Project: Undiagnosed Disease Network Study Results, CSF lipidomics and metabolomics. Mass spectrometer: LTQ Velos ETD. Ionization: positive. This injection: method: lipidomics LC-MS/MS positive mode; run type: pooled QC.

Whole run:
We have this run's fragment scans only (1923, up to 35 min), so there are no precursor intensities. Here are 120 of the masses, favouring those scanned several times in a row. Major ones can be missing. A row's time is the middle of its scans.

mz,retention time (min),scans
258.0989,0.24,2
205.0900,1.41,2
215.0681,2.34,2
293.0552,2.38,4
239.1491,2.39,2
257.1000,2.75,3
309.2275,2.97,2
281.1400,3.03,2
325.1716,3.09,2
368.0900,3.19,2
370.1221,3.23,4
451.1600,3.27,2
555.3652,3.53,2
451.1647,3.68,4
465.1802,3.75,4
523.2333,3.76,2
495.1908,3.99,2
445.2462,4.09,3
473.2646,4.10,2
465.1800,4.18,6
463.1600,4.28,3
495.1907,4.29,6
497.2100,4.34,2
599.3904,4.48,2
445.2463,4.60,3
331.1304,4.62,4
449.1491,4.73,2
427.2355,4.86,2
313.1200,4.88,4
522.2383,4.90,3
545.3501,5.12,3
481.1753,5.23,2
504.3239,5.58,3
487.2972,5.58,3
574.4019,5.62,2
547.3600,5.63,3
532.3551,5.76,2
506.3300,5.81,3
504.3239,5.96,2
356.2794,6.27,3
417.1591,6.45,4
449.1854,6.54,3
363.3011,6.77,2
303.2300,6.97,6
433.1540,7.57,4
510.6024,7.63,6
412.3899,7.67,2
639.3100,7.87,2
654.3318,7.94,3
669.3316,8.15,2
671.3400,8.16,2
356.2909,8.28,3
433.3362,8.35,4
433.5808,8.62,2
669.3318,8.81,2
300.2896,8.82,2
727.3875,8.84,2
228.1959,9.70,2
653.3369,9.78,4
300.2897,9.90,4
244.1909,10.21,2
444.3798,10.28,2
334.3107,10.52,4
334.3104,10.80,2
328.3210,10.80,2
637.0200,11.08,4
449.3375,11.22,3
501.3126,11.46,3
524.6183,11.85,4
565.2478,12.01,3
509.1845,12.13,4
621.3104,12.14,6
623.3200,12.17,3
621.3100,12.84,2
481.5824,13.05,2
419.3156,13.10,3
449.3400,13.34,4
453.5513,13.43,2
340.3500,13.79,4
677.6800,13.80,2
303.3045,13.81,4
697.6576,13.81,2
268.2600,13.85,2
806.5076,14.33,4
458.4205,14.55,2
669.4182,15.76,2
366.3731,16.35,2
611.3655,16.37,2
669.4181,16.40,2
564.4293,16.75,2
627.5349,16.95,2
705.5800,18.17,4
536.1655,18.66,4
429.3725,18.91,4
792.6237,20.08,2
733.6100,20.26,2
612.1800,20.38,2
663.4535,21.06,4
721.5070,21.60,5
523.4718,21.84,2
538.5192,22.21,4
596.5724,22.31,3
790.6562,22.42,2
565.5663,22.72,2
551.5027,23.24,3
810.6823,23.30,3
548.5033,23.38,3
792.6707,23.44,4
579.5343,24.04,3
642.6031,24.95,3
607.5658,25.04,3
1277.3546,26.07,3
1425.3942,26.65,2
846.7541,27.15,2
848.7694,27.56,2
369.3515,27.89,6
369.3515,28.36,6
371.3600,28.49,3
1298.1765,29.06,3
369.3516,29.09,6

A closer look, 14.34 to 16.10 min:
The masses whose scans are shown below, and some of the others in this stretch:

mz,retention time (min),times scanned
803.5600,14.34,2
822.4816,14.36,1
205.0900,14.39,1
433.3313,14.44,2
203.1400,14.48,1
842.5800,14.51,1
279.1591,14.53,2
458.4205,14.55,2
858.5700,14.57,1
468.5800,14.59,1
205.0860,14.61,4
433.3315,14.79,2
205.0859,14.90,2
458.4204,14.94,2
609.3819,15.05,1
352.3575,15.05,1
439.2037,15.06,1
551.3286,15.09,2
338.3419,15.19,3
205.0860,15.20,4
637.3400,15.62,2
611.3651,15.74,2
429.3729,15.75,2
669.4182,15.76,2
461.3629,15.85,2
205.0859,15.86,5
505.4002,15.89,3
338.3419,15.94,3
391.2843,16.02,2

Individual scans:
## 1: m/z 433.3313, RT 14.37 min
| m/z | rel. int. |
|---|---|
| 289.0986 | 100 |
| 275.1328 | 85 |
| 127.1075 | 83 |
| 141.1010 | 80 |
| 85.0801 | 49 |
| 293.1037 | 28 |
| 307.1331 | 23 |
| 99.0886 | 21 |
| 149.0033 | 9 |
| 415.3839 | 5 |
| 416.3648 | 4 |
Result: Best ion formula, uncertain: C27H45O4+. A better scan would help confirm this. Much of the strong signal is not assigned to this ion.

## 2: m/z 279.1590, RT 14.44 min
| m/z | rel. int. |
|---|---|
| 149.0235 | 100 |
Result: Likely formula C16H22O4 ([M+H]+, ion C16H23O4+). Class: Benzene and substituted derivatives.
Peak assignments:
  149.0235 C8H5O3+
Possible structures for C16H22O4 [M+H]+ (probability):
  Dibutyl phthalate, CCCCOC(=O)c1ccccc1C(=O)OCCCC 30%
  Octyl hydrogen phthalate, CCCCCCCCOC(=O)c1ccccc1C(=O)O 7%
  Diisobutyl phthalate, CC(C)COC(=O)c1ccccc1C(=O)OCC(C)C 6%
  something else 57%

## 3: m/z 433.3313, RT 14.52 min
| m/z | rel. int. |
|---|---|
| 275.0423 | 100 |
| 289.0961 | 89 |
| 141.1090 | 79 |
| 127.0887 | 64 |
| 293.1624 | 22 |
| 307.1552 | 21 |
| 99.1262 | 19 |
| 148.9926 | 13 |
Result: Best ion formula, uncertain: C27H45O4+. A better scan would help confirm this. Much of the strong signal is not assigned to this ion.

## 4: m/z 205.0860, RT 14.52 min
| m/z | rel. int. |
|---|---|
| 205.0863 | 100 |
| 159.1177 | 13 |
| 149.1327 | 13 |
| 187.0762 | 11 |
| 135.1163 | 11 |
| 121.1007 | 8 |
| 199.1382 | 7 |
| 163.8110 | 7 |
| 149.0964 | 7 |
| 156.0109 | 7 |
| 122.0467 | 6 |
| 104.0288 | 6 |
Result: Best ion formula, uncertain: C12H13O3+.

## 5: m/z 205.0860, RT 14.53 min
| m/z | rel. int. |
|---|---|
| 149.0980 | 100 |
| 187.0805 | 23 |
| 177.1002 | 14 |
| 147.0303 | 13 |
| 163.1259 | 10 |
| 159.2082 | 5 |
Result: Best ion formula, uncertain: C12H13O3+. Much of the strong signal is not assigned to this ion.

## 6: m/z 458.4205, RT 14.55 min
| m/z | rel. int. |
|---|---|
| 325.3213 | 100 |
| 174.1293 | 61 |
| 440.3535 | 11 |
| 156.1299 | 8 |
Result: Ion formula C27H56NO4+; adduct and structure open. A better scan would help confirm this.

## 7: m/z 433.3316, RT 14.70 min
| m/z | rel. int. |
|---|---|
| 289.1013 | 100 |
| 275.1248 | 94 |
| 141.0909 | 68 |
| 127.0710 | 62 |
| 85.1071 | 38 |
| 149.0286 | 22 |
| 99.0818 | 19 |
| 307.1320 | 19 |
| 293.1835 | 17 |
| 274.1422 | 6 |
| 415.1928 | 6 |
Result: Best ion formula, uncertain: C27H45O4+. A better scan would help confirm this. Much of the strong signal is not assigned to this ion.

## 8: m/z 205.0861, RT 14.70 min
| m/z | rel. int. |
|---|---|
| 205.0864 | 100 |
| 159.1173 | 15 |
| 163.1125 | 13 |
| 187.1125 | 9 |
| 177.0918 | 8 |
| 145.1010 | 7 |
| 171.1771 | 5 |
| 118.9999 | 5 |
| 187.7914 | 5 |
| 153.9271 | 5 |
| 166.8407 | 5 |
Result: Best ion formula, uncertain: C12H13O3+. A better scan would help confirm this.

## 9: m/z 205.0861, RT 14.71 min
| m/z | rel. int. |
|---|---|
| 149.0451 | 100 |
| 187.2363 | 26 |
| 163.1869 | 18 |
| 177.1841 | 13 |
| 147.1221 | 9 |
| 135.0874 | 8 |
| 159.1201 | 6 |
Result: Best ion formula, uncertain: C12H13O3+. A better scan would help confirm this. Much of the strong signal is not assigned to this ion.

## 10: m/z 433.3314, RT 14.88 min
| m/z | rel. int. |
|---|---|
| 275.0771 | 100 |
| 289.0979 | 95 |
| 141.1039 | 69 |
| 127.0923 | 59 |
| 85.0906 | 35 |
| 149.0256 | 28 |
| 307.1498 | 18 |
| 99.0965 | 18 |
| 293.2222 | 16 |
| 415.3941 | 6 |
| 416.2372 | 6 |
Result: Best ion formula, uncertain: C27H45O4+. A better scan would help confirm this. Much of the strong signal is not assigned to this ion.

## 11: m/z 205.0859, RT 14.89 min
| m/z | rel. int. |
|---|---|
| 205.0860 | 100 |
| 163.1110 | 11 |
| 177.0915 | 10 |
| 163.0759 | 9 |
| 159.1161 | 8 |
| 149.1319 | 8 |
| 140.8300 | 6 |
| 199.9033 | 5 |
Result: Best ion formula, uncertain: C12H13O3+.

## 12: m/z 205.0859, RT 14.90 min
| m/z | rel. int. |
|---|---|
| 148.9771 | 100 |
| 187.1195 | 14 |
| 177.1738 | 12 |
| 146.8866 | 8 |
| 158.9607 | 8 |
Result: Best ion formula, uncertain: C12H13O3+. A better scan would help confirm this. Much of the strong signal is not assigned to this ion.

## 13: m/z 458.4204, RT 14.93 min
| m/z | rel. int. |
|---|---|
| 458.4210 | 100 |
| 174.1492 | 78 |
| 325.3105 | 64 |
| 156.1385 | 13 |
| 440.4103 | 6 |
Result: Likely formula C27H55NO4 ([M+H]+, ion C27H56NO4+). Class: Fatty Acyls.
Peak assignments:
  458.4210 C27H56NO4+ precursor
  440.4103 C27H54NO3+ (H2O lost)
  325.3105 C21H41O2+
  174.1492 C9H20NO2+
  156.1385 C9H18NO+
Possible structures for C27H55NO4 [M+H]+ (probability):
  CCCCCCCCCCCCCCCCCC(=O)OC(C)CN(CC(C)O)CC(C)O (in silico) 10%
  something else 90%

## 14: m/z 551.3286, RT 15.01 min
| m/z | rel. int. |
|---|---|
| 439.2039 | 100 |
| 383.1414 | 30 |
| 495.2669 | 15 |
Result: Tentatively bis(2,4-ditert-butylphenyl) phenyl phosphate, CC(C)(C)c1ccc(OP(=O)(Oc2ccccc2)Oc2ccc(C(C)(C)C)cc2C(C)(C)C)c(C(C)(C)C)c1 (C34H47O4P, [M+H]+). Class: Organic phosphoric acids and derivatives.
Peak assignments:
  495.2669 C30H40O4P+ (C4H8 lost)
  439.2039 C26H32O4P+
  383.1414 C22H24O4P+
Possible structures for C34H47O4P [M+H]+ (probability):
  bis(2,4-ditert-butylphenyl) phenyl phosphate, CC(C)(C)c1ccc(OP(=O)(Oc2ccccc2)Oc2ccc(C(C)(C)C)cc2C(C)(C)C)c(C(C)(C)C)c1 55%
  something else 45%

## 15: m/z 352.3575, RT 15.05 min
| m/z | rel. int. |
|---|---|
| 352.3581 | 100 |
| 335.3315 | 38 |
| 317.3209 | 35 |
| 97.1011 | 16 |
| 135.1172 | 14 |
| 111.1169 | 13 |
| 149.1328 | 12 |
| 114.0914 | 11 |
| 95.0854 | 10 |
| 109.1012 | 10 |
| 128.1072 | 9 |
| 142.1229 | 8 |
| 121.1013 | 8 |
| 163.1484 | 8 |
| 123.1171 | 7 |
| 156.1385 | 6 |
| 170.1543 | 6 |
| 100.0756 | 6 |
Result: A weak lead: FA 23:1 amide, C23H45NO, [M+H]+.
Peak assignments:
  352.3581 C23H46NO+ precursor
  335.3315 C23H43O+ (NH3 lost)
  317.3209 C23H41+ (H2O + NH3 lost)
  170.1543 C10H20NO+
  163.1484 C12H19+
  156.1385 C9H18NO+
  149.1328 C11H17+
  142.1229 C8H16NO+
  135.1172 C10H15+
  128.1072 C7H14NO+
  123.1171 C9H15+
  121.1013 C9H13+
  114.0914 C6H12NO+
  111.1169 C8H15+
  109.1012 C8H13+
  100.0756 C5H10NO+
  97.1011 C7H13+
  95.0854 C7H11+

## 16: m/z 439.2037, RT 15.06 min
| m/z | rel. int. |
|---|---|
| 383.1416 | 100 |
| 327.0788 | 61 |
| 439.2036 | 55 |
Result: Likely formula C26H31O4P ([M+H]+, ion C26H32O4P+).
Peak assignments:
  439.2036 C26H32O4P+ precursor
  383.1416 C22H24O4P+ (C4H8 lost)
  327.0788 C18H16O4P+

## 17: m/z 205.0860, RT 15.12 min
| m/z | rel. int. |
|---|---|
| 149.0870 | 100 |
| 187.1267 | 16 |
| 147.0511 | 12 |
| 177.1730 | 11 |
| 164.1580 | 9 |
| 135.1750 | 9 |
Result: Best ion formula, uncertain: C12H13O3+. A better scan would help confirm this. Much of the strong signal is not assigned to this ion.

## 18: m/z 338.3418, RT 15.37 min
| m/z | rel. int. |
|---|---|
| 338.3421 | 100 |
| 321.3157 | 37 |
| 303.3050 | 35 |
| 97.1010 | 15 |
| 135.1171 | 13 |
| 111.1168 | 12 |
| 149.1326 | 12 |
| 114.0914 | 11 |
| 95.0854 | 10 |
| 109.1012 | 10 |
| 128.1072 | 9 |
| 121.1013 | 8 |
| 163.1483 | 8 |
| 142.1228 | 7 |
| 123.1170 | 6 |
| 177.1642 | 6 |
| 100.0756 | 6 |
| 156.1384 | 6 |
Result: [M+H]+ of FA 22:1 amide, C22H43NO; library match, given at the level the spectrum supports. Double-bond position and branching are not determined. Compound class: fatty acid amide.
Peak assignments:
  338.3421 C22H44NO+ precursor
  321.3157 C22H41O+ (NH3 lost)
  303.3050 C22H39+ (H2O + NH3 lost)
  177.1642 C13H21+
  163.1483 C12H19+
  156.1384 C9H18NO+
  149.1326 C11H17+
  142.1228 C8H16NO+
  135.1171 C10H15+
  128.1072 C7H14NO+
  123.1170 C9H15+
  121.1013 C9H13+
  114.0914 C6H12NO+
  111.1168 C8H15+
  109.1012 C8H13+
  97.1010 C7H13+

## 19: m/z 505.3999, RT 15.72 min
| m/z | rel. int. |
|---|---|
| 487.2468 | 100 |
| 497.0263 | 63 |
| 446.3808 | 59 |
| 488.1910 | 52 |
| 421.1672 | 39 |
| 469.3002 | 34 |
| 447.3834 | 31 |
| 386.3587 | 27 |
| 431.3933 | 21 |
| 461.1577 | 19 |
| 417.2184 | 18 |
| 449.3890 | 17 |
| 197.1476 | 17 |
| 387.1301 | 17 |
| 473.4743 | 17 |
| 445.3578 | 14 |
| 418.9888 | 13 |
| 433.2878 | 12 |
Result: Best ion formula, uncertain: C30H53N2O4+. A better scan would help confirm this. Much of the strong signal is not assigned to this ion.

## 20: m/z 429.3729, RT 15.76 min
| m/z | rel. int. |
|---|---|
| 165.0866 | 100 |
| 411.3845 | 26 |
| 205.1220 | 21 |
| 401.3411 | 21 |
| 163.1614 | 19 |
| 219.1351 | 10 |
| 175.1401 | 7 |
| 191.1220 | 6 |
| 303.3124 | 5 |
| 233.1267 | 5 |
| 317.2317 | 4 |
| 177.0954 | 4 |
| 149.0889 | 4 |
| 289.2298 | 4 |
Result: Ion formula C29H49O2+; adduct and structure open. A better scan would help confirm this. Much of the strong signal is not assigned to this ion.

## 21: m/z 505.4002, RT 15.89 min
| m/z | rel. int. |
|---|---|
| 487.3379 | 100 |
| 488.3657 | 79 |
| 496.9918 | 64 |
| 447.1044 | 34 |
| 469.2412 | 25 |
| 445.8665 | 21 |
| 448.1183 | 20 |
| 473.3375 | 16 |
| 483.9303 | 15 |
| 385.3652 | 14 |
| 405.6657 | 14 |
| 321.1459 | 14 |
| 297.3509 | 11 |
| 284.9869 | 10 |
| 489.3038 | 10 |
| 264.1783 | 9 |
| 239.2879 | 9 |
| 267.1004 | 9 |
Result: Best ion formula, uncertain: C30H53N2O4+. A better scan would help confirm this. Much of the strong signal is not assigned to this ion.

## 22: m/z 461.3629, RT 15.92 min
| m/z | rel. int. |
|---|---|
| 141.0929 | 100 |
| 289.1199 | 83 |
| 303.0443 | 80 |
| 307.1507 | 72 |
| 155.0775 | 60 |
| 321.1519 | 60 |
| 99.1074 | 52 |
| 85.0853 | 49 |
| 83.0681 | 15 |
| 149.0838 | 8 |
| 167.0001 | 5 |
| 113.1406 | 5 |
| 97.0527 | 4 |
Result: Best ion formula, uncertain: C29H49O4+. A better scan would help confirm this. Much of the strong signal is not assigned to this ion.

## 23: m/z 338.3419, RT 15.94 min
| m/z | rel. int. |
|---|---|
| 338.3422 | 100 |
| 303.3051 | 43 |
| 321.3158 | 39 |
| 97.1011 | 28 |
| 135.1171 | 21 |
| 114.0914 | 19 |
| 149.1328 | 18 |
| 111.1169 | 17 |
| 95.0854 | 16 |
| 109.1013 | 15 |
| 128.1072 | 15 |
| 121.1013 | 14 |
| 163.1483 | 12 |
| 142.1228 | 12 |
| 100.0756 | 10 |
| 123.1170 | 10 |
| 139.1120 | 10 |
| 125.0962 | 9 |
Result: Likely formula C22H43NO ([M+H]+, ion C22H44NO+). Class: Fatty Acyls.
Peak assignments:
  338.3422 C22H44NO+ precursor
  321.3158 C22H41O+ (NH3 lost)
  303.3051 C22H39+ (H2O + NH3 lost)
  163.1483 C12H19+
  149.1328 C11H17+
  142.1228 C8H16NO+
  139.1120 C9H15O+
  135.1171 C10H15+
  128.1072 C7H14NO+
  125.0962 C8H13O+
  123.1170 C9H15+
  121.1013 C9H13+
  114.0914 C6H12NO+
  111.1169 C8H15+
  109.1013 C8H13+
  100.0756 C5H10NO+
  97.1011 C7H13+
  95.0854 C7H11+

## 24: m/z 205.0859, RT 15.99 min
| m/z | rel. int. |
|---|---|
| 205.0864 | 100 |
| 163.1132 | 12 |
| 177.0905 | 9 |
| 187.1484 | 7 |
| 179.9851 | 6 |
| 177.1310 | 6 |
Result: Best ion formula, uncertain: C12H13O3+. A better scan would help confirm this.

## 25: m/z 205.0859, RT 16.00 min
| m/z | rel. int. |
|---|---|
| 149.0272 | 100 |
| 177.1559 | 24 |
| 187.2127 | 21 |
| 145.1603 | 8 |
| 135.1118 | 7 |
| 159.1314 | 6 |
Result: Best ion formula, uncertain: C12H13O3+. Possibly formed in the source. Much of the strong signal is not assigned to this ion.

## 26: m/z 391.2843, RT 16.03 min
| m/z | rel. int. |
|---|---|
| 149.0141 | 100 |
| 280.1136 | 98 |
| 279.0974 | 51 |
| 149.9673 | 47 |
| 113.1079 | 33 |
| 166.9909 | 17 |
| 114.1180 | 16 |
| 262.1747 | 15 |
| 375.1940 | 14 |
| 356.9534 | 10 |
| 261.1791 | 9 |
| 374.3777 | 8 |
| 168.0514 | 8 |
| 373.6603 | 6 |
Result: Best ion formula, uncertain: C24H39O4+. A better scan would help confirm this. Much of the strong signal is not assigned to this ion.

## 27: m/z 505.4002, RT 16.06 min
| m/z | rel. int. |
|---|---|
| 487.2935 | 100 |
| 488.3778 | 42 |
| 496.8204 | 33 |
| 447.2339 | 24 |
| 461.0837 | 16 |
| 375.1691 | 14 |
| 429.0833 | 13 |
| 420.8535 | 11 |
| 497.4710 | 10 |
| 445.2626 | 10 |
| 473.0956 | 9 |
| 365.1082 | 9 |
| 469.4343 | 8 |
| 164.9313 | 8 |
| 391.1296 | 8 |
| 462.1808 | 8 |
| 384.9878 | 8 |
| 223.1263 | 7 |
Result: Best ion formula, uncertain: C30H53N2O4+. A better scan would help confirm this. Much of the strong signal is not assigned to this ion.

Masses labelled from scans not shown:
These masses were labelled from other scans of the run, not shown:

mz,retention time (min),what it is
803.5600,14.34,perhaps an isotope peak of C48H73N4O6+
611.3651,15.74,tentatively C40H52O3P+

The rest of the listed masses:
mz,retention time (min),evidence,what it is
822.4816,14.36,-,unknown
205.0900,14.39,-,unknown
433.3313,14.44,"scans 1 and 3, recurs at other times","tentatively C27H45O4+ (the spectrum may be mixed) (perhaps background, or a peak's tail)"
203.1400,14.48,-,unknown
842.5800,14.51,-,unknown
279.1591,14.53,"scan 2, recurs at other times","probably C16H22O4 [M+H]+ (perhaps background, or a peak's tail)"
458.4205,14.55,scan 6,probably C27H56NO4+
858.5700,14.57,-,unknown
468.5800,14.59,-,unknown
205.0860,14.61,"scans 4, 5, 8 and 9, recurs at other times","tentatively C12H13O3+ (perhaps background, or a peak's tail)"
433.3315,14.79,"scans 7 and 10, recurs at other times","tentatively C27H45O4+ (the spectrum may be mixed) (perhaps background, or a peak's tail)"
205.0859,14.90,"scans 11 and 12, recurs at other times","tentatively C12H13O3+ (perhaps background, or a peak's tail)"
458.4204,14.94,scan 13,probably C27H55NO4 [M+H]+
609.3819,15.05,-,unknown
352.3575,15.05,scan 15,"tentatively FA 23:1 amide, C23H45NO [M+H]+, usually a lab contaminant"
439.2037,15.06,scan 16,probably C26H31O4P [M+H]+
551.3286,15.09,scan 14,"tentatively bis(2,4-ditert-butylphenyl) phenyl phosphate, C34H47O4P [M+H]+, usually a lab contaminant"
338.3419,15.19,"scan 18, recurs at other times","putatively FA 22:1 amide, C22H43NO [M+H]+, usually a lab contaminant (perhaps background, or a peak's tail)"
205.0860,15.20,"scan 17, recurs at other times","tentatively C12H13O3+ (the spectrum may be mixed) (perhaps background, or a peak's tail)"
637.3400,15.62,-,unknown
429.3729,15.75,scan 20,probably C29H49O2+ (the spectrum may be mixed)
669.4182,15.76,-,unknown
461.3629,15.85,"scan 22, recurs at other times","tentatively C29H49O4+ (the spectrum may be mixed) (perhaps background, or a peak's tail)"
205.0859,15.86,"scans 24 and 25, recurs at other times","tentatively C12H13O3+ (perhaps background, or a peak's tail)"
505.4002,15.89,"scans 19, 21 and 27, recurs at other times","tentatively C30H53N2O4+ (the spectrum may be mixed) (perhaps background, or a peak's tail)"
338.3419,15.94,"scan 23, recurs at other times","probably C22H43NO [M+H]+ (perhaps background, or a peak's tail)"
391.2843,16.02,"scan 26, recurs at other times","tentatively C24H39O4+ (the spectrum may be mixed) (perhaps background, or a peak's tail)"